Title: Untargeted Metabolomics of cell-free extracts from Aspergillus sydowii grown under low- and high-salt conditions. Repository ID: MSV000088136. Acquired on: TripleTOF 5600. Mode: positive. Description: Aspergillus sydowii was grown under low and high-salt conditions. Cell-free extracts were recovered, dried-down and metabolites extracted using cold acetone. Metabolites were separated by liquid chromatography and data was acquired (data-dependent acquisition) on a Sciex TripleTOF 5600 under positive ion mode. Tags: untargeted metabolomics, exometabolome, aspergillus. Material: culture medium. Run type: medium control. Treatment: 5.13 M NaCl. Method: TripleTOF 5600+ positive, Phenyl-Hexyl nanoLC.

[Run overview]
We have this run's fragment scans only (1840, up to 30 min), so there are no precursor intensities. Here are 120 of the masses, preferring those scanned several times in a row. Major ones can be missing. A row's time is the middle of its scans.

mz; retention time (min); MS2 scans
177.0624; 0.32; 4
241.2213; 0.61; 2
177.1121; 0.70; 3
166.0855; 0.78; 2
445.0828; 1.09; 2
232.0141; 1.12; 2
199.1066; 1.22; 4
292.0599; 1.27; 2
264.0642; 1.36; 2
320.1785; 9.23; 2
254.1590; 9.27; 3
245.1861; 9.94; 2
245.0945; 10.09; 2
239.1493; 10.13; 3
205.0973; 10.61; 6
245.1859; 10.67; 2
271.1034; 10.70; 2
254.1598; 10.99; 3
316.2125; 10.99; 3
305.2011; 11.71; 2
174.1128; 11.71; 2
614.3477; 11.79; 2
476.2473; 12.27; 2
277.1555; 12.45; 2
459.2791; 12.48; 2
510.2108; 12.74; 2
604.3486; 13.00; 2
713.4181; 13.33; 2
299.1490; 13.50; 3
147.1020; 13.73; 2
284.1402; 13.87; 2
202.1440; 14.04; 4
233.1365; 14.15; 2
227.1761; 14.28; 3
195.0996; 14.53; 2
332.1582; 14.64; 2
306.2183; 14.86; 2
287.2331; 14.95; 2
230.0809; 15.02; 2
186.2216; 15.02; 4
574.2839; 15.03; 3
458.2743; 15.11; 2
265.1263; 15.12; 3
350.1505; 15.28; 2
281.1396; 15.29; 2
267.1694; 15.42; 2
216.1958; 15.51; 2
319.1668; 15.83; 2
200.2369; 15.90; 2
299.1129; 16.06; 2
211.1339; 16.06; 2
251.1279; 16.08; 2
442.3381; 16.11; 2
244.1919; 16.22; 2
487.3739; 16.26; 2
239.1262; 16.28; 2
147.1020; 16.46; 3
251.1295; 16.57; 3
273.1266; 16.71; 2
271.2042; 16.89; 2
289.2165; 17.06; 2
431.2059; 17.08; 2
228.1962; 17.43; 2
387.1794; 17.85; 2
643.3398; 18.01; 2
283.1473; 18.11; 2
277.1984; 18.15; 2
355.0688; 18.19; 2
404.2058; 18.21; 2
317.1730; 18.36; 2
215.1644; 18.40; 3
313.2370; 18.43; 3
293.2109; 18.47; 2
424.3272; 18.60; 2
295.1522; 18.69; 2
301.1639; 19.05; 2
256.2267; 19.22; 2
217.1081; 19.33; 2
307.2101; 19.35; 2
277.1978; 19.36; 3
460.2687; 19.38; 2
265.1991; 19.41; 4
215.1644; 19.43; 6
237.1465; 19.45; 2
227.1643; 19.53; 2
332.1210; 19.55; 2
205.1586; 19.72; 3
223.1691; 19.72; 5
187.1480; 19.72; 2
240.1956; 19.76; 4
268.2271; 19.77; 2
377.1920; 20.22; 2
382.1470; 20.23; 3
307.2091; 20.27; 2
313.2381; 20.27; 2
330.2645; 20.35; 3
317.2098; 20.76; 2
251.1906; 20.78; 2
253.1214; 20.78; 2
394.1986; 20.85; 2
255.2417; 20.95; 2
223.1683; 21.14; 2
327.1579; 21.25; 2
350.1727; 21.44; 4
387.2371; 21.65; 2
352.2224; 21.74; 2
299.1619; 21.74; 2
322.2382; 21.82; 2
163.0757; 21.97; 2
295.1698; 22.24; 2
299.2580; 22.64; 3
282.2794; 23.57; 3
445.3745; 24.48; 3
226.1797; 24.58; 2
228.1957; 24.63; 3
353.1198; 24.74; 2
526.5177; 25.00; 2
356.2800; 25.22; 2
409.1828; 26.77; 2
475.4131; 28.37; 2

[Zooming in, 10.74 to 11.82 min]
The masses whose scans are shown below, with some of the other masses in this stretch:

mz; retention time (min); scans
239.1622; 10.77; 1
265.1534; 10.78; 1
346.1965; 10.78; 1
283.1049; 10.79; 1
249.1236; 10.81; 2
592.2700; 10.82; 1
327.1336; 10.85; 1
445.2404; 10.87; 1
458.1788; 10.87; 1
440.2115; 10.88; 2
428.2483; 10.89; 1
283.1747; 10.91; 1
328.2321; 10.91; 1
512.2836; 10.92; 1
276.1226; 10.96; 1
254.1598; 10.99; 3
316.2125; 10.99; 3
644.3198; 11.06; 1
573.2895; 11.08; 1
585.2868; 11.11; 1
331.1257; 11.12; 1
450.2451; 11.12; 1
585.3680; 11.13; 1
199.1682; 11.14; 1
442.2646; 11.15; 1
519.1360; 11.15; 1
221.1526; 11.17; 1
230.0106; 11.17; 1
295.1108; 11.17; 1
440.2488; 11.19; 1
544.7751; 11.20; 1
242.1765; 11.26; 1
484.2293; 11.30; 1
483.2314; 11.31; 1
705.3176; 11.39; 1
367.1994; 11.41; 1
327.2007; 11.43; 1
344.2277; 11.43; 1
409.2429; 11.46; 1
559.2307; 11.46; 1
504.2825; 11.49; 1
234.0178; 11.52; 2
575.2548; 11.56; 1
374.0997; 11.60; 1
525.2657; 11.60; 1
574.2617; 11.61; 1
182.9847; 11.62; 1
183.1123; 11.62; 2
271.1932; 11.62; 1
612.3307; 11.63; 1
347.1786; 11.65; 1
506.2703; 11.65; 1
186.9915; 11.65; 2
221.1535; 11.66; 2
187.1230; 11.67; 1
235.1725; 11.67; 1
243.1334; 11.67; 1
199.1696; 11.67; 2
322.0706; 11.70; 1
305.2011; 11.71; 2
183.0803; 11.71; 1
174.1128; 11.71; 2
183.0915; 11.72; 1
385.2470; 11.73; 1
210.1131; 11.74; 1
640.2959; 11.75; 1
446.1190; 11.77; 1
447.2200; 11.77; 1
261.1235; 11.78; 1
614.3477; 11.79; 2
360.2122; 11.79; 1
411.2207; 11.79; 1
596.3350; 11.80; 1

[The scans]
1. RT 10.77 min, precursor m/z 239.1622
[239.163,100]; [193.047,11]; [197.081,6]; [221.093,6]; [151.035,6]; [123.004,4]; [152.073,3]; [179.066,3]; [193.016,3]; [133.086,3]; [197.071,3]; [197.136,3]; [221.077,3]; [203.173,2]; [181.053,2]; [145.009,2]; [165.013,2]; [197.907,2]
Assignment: Ion formula C12H24NaO3+; adduct and structure open. Another ion of the same compound would help confirm this.

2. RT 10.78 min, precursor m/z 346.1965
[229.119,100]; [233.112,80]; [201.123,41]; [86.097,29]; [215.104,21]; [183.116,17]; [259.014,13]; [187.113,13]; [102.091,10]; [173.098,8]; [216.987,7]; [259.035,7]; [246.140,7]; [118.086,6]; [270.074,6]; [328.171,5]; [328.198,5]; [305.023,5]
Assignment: Ion C15H28N3O6+, likely [M+H]+ of C15H27N3O6; structure open.
Structure candidates for C15H27N3O6 [M+H]+, most likely first: Leu-Asp-Val, CC(C)CC(N)C(=O)NC(CC(=O)O)C(=O)NC(C(=O)O)C(C)C (0.21); Ile-Asp-Val, CCC(C)C(N)C(=O)NC(CC(=O)O)C(=O)NC(C(=O)O)C(C)C (0.04); not listed (0.75)
Peak assignments: 233.112 C9H17N2O5+; 229.119 C10H17N2O4+; 215.104 C9H15N2O4+; 201.123 C9H17N2O3+; 187.113 C13H15O+; 183.116 C14H15+; 173.098 C12H13O+; 118.086 C5H12NO2+; 102.091 C5H12NO+; 86.097 C5H12N+

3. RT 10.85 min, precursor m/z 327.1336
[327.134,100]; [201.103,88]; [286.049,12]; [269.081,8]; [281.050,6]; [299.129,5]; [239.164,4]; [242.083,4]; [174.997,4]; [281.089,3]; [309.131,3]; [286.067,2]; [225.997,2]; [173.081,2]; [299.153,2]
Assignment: Candidate ion formulas, none certain: C18H19N2O4+ 0.51. The first would be C18H18N2O4 as [M+H]+. Assuming C18H19N2O4+: assigned product ions: 269.081 C16H13O4+, 242.083 C14H12NO3+, 201.103 C12H13N2O+. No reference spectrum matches.

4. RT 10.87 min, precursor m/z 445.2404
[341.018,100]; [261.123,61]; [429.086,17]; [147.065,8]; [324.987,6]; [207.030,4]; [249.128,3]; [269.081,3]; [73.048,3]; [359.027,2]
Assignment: Reads as siloxane background ion.

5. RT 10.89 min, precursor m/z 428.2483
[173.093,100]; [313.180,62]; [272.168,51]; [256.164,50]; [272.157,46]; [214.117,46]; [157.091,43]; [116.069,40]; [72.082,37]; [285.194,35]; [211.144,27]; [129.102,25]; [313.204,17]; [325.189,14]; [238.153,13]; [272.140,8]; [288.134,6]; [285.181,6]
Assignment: Ion C19H34N5O6+, likely [M+H]+ of C19H33N5O6; structure open. Class: Polypeptides.
Structure candidates for C19H33N5O6 [M+H]+, most likely first: CC(C)C(N)C(=O)NCC(=O)NC(C(=O)NCC(=O)N1CCCC1C(=O)O)C(C)C (in silico) (0.10); not listed (0.90)
Peak assignments: 325.189 C15H25N4O4+; 285.181 C14H25N2O4+; 272.157 C7H22N5O6+; 211.144 C11H19N2O2+; 173.093 C7H13N2O3+; 129.102 C6H13N2O+; 72.082 C4H10N+

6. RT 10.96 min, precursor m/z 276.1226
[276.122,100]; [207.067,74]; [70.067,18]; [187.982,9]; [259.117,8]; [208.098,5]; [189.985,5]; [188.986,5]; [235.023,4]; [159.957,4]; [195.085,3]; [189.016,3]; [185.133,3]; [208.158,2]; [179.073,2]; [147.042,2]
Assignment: Candidate ion formulas, none certain: C15H18NO4+ 0.37. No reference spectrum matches.

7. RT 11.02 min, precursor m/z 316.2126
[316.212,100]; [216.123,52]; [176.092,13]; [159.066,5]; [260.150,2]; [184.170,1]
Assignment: Tentatively COC(=O)CCC(=O)OCCN1C(C)(C)CC(O)CC1(C)C (C16H29NO5, [M+H]+).
Structure candidates for C16H29NO5 [M+H]+, most likely first: COC(=O)CCC(=O)OCCN1C(C)(C)CC(O)CC1(C)C (0.64); C=C(CC(=O)OC)OOCCN1C(C)(C)CC(O)CC1(C)C (0.06); COC(=O)CCC(=O)OCCN1C(C)(C)CCC(O)C1(C)C (0.03); not listed (0.27)
Peak assignments: 316.212 C16H30NO5+ precursor; 260.150 C12H22NO5+ loss of C4H8; 216.123 C10H18NO4+; 176.092 C7H14NO4+; 159.066 C7H11O4+

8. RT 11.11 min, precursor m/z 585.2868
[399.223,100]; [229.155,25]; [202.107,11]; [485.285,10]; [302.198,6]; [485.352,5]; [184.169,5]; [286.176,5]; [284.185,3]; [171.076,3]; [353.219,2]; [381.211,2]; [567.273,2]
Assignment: Ion formula probably C25H41N6O10+.
Peak assignments: 286.176 C13H24N3O4+; 229.155 C11H21N2O3+; 184.169 C11H22NO+

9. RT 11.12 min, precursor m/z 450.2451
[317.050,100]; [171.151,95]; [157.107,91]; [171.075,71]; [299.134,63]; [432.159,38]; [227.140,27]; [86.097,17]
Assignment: Low-mass fragments fit 171.151 C9H19N2O+, 86.097 C5H12N+. Commonly read as 86.097 (leucine or isoleucine immonium), though other structures fit. No confident formula. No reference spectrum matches.

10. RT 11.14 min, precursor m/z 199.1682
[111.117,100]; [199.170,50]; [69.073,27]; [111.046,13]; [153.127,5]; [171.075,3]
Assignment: Ion formula C12H23O2+; adduct and structure open.
Peak assignments: 199.170 C12H23O2+ precursor; 153.127 C10H17O+ loss of C2H6O; 111.117 C8H15+ loss of C4H8O2

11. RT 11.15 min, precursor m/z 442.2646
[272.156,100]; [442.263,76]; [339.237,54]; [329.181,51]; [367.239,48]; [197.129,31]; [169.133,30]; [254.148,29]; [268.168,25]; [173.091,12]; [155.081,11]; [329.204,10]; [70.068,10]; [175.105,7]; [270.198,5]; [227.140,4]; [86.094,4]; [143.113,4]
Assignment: [M+H]+ of C20H35N5O6; a weak lead is CCC(C)C(N)C(=O)N1CCCC1C(=O)NCC(=O)NC(C(=O)NCC(=O)O)C(C)C or something close to it. Class: Polypeptides.
Peak assignments: 442.263 C20H36N5O6+ precursor; 329.181 C14H25N4O5+; 272.156 C7H22N5O6+; 270.198 C17H24N3+; 254.148 C7H20N5O5+; 227.140 C11H19N2O3+; 197.129 C10H17N2O2+; 169.133 C9H17N2O+; 155.081 C7H11N2O2+

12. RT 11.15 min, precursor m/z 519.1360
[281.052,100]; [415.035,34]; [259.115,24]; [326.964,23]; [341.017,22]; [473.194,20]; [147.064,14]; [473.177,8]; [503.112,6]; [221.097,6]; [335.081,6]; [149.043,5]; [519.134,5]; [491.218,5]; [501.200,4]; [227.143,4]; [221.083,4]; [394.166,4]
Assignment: Reads as siloxane background ion.

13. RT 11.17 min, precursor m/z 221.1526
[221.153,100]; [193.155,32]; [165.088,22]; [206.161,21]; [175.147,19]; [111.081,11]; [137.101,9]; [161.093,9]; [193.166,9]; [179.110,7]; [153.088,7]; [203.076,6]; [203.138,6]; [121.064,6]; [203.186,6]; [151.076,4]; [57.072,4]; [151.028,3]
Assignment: Ion formula probably C14H21O2+. This scan alone may not settle the call.

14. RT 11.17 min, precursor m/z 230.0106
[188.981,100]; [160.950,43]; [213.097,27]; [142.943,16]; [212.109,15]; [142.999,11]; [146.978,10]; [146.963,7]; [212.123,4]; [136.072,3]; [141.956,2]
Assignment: Reads as inorganic or metal-containing ion.

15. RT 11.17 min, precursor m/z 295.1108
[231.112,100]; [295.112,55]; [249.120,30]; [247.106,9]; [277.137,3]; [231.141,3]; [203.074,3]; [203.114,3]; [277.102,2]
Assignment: Ion formula probably C14H19N2O3S+.
Peak assignments: 295.112 C14H19N2O3S+ precursor; 231.112 C13H15N2O2+ loss of CH4OS

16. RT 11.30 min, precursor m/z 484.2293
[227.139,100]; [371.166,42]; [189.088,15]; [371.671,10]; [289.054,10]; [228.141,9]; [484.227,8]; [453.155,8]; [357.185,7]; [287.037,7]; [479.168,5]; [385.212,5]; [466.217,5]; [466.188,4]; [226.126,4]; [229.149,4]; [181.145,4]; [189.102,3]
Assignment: Candidate ion formulas, none certain: C26H34N3O4S+ 0.13. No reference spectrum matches.

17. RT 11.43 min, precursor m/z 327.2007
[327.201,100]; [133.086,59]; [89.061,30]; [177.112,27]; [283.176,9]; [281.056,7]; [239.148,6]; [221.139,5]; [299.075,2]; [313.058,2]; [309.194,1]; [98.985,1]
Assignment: Ion formula C14H31O8+; adduct and structure open. Class: Organooxygen compounds.
Peak assignments: 327.201 C14H31O8+ precursor; 283.176 C12H27O7+ loss of C2H4O; 239.148 C10H23O6+ loss of C4H8O2; 221.139 C10H21O5+; 177.112 C8H17O4+; 133.086 C6H13O3+; 89.061 C4H9O2+

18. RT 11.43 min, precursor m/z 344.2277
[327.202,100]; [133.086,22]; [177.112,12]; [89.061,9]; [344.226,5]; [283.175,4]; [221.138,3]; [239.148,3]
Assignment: heptaethylene glycol, OCCOCCOCCOCCOCCOCCOCCO; C14H30O8, [M+NH4]+. No standard was run. Class: Organooxygen compounds.
Structure candidates for C14H30O8 [M+NH4]+, most likely first: heptaethylene glycol, OCCOCCOCCOCCOCCOCCOCCO (0.97); not listed (0.03)
Peak assignments: 344.226 C14H34NO8+ precursor; 327.202 C14H31O8+ loss of NH3; 177.112 C8H17O4+ from *CCOCCOCCOCCO; 133.086 C6H13O3+ from *CCOCCOCCO; 89.061 C4H9O2+ from *CCOCCO

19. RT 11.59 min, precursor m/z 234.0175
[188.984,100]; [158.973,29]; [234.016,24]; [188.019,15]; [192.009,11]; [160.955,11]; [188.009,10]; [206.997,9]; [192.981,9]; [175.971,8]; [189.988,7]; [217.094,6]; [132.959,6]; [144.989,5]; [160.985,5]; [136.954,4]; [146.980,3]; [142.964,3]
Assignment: Reads as inorganic or metal-containing ion.

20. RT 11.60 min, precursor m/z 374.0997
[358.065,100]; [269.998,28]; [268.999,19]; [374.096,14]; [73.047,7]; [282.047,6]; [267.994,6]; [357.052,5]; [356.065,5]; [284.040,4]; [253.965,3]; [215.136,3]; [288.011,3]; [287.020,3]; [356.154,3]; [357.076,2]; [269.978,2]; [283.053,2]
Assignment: Candidate ion formulas, none certain: C15H18F2N3O4S+ 0.54. The first would be C15H17F2N3O4S as [M+H]+. Assuming C15H18F2N3O4S+: assigned ions: 358.065 C14H14F2N3O4S+, 284.040 C12H11FNO4S+, 269.998 C9H5FN3O4S+. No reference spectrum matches.

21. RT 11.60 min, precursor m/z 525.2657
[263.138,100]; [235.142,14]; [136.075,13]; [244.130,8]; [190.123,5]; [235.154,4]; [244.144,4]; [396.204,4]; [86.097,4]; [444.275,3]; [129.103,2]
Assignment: Ion formula C28H37N4O6+; adduct and structure open. Class: Carboxylic acids and derivatives.
Peak assignments: 263.138 C14H19N2O3+; 244.144 C14H18N3O+; 244.130 C10H18N3O4+; 235.142 C8H19N4O4+; 190.123 C12H16NO+; 136.075 C8H10NO+

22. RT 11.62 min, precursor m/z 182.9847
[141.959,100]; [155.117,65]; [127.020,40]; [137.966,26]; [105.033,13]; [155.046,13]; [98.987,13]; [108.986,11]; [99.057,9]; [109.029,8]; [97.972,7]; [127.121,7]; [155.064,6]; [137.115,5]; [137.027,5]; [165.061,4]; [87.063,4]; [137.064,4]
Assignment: Mass differences fit C2H2O3 to 108.986. No confident formula. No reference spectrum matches.

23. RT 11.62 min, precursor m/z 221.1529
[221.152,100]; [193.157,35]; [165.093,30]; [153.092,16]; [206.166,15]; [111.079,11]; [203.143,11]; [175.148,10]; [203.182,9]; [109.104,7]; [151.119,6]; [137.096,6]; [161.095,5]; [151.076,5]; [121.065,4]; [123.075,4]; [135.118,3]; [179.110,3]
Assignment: Ion C14H21O2+, likely [M+H]+ of C14H20O2; structure open.

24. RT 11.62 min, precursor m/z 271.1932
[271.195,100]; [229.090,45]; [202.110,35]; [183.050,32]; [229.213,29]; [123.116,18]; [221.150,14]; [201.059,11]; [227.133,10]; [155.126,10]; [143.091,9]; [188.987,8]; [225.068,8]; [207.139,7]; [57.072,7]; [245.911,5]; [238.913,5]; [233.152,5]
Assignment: No confident formula. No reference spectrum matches.

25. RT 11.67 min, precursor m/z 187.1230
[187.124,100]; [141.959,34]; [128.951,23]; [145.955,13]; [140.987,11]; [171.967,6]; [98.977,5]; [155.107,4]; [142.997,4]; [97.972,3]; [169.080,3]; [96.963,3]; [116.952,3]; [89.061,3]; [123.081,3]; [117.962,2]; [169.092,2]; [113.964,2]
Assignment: No confident formula. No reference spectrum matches.

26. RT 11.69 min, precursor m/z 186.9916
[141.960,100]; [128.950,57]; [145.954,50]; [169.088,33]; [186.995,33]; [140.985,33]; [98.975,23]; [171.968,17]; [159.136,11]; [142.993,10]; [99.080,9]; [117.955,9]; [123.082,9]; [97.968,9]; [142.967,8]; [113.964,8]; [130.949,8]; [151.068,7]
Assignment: Reads as inorganic or metal-containing ion.

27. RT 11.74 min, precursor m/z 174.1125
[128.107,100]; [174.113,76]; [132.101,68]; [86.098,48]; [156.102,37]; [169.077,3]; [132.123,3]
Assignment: [M+H]+ of C8H15NO3; a weak lead is N-acetyl-l-leucine, CC(=O)NC(CC(C)C)C(=O)O or something close to it. Class: Carboxylic acids and derivatives.
Peak assignments: 174.113 C8H16NO3+ precursor; 156.102 C8H14NO2+ loss of H2O; 132.101 C6H14NO2+ loss of C2H2O; 128.107 C7H14NO+ loss of CH2O2; 86.098 C5H12N+ loss of C3H4O3

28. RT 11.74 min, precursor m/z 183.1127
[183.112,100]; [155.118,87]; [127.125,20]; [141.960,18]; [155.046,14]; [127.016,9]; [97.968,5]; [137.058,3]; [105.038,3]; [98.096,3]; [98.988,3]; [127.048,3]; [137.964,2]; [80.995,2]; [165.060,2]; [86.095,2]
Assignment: Mass differences fit CO to 155.118. Low-mass fragments fit 127.125 C7H15N2+. Candidate ion formulas, none certain: C9H15N2O2+ 0.17. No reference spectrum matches.

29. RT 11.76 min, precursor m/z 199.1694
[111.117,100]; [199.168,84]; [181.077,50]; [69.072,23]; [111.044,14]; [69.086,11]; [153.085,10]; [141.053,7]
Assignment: Ion formula C12H23O2+; adduct and structure open. This scan alone may not settle the call.
Peak assignments: 199.168 C12H23O2+ precursor; 111.117 C8H15+ loss of C4H8O2

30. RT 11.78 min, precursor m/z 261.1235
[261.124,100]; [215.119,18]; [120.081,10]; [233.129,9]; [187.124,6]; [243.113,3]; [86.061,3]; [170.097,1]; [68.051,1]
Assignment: Ion formula C14H17N2O3+; adduct and structure open. Class: Carboxylic acids and derivatives.
Peak assignments: 261.124 C14H17N2O3+ precursor; 243.113 C14H15N2O2+ loss of H2O; 233.129 C13H17N2O2+ loss of CO; 215.119 C13H15N2O+ loss of CH2O2; 187.124 C12H15N2+ loss of C2H2O3; 170.097 C12H12N+ loss of C2H5NO3; 120.081 C8H10N+; 86.061 C4H8NO+

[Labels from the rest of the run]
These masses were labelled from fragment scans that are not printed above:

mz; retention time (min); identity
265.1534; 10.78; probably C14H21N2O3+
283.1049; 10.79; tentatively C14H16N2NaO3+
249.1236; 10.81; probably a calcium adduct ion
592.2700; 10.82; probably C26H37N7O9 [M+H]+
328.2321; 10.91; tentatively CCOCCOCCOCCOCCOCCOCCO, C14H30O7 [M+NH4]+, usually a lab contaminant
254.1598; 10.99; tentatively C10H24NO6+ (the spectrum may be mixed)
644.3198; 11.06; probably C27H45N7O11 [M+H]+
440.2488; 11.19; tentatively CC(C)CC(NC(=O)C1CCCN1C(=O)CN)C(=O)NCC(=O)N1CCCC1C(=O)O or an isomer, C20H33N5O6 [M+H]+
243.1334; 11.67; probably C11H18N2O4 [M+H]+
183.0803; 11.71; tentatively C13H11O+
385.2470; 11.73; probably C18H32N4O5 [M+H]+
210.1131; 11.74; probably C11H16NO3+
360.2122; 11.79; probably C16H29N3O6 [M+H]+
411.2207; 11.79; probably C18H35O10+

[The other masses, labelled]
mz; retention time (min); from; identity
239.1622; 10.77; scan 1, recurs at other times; probably C12H24NaO3+ (perhaps background, or a peak's tail)
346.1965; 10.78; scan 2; probably C15H27N3O6 [M+H]+
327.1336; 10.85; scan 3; unknown
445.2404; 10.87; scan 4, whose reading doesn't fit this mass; unknown
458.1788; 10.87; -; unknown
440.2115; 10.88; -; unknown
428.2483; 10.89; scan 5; probably C19H33N5O6 [M+H]+
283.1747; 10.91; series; likely a PEG-type polymer or detergent, one of a series 44.026 Da apart in neutral mass
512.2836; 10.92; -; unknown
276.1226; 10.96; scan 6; unknown
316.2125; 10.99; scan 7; tentatively COC(=O)CCC(=O)OCCN1C(C)(C)CC(O)CC1(C)C, C16H29NO5 [M+H]+, usually a lab contaminant
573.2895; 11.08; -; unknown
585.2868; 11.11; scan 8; tentatively C25H41N6O10+
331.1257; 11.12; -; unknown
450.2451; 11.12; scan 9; unknown
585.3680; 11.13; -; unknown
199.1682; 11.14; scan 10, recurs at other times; C12H23O2+ (perhaps background, or a peak's tail)
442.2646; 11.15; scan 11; tentatively CCC(C)C(N)C(=O)N1CCCC1C(=O)NCC(=O)NC(C(=O)NCC(=O)O)C(C)C or an isomer, C20H35N5O6 [M+H]+
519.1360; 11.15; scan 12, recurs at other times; probably a siloxane background ion (perhaps background, or a peak's tail)
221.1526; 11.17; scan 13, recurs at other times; tentatively C14H21O2+ (perhaps background, or a peak's tail)
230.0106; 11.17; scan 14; probably an inorganic or metal-containing ion
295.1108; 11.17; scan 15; tentatively C14H19N2O3S+
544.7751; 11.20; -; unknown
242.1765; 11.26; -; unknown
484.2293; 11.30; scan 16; unknown
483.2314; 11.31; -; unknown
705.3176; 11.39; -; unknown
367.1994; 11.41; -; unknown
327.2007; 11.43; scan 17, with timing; probably [M+H]+ of the molecule that gives 344.2277 (heptaethylene glycol), usually a lab contaminant
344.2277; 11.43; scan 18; heptaethylene glycol, C14H30O8 [M+NH4]+, usually a lab contaminant
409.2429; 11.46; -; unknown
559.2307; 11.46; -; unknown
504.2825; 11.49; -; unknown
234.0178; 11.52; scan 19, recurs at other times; probably an inorganic or metal-containing ion (perhaps background, or a peak's tail)
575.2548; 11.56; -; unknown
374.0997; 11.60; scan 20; unknown
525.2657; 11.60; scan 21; C28H37N4O6+
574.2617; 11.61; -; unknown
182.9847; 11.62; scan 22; unknown
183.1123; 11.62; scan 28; unknown
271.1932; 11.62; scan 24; unknown
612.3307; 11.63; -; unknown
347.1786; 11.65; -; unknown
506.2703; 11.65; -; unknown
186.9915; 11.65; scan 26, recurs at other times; probably an inorganic or metal-containing ion (perhaps background, or a peak's tail)
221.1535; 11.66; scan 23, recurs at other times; probably C14H20O2 [M+H]+ (perhaps background, or a peak's tail)
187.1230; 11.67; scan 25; unknown
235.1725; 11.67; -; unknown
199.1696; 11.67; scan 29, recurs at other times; probably C12H23O2+ (perhaps background, or a peak's tail)
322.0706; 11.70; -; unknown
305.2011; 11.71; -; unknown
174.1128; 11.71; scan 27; tentatively N-acetyl-l-leucine or an isomer, C8H15NO3 [M+H]+
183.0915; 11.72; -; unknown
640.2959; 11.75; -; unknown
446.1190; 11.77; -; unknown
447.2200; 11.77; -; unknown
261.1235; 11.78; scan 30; C14H17N2O3+
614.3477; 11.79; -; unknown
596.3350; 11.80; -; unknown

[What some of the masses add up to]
- At 11.43 min, 2 masses probably come from one molecule, heptaethylene glycol (C14H30O8), usually a lab contaminant: 344.2277 [M+NH4]+ and 327.2007 [M+H]+.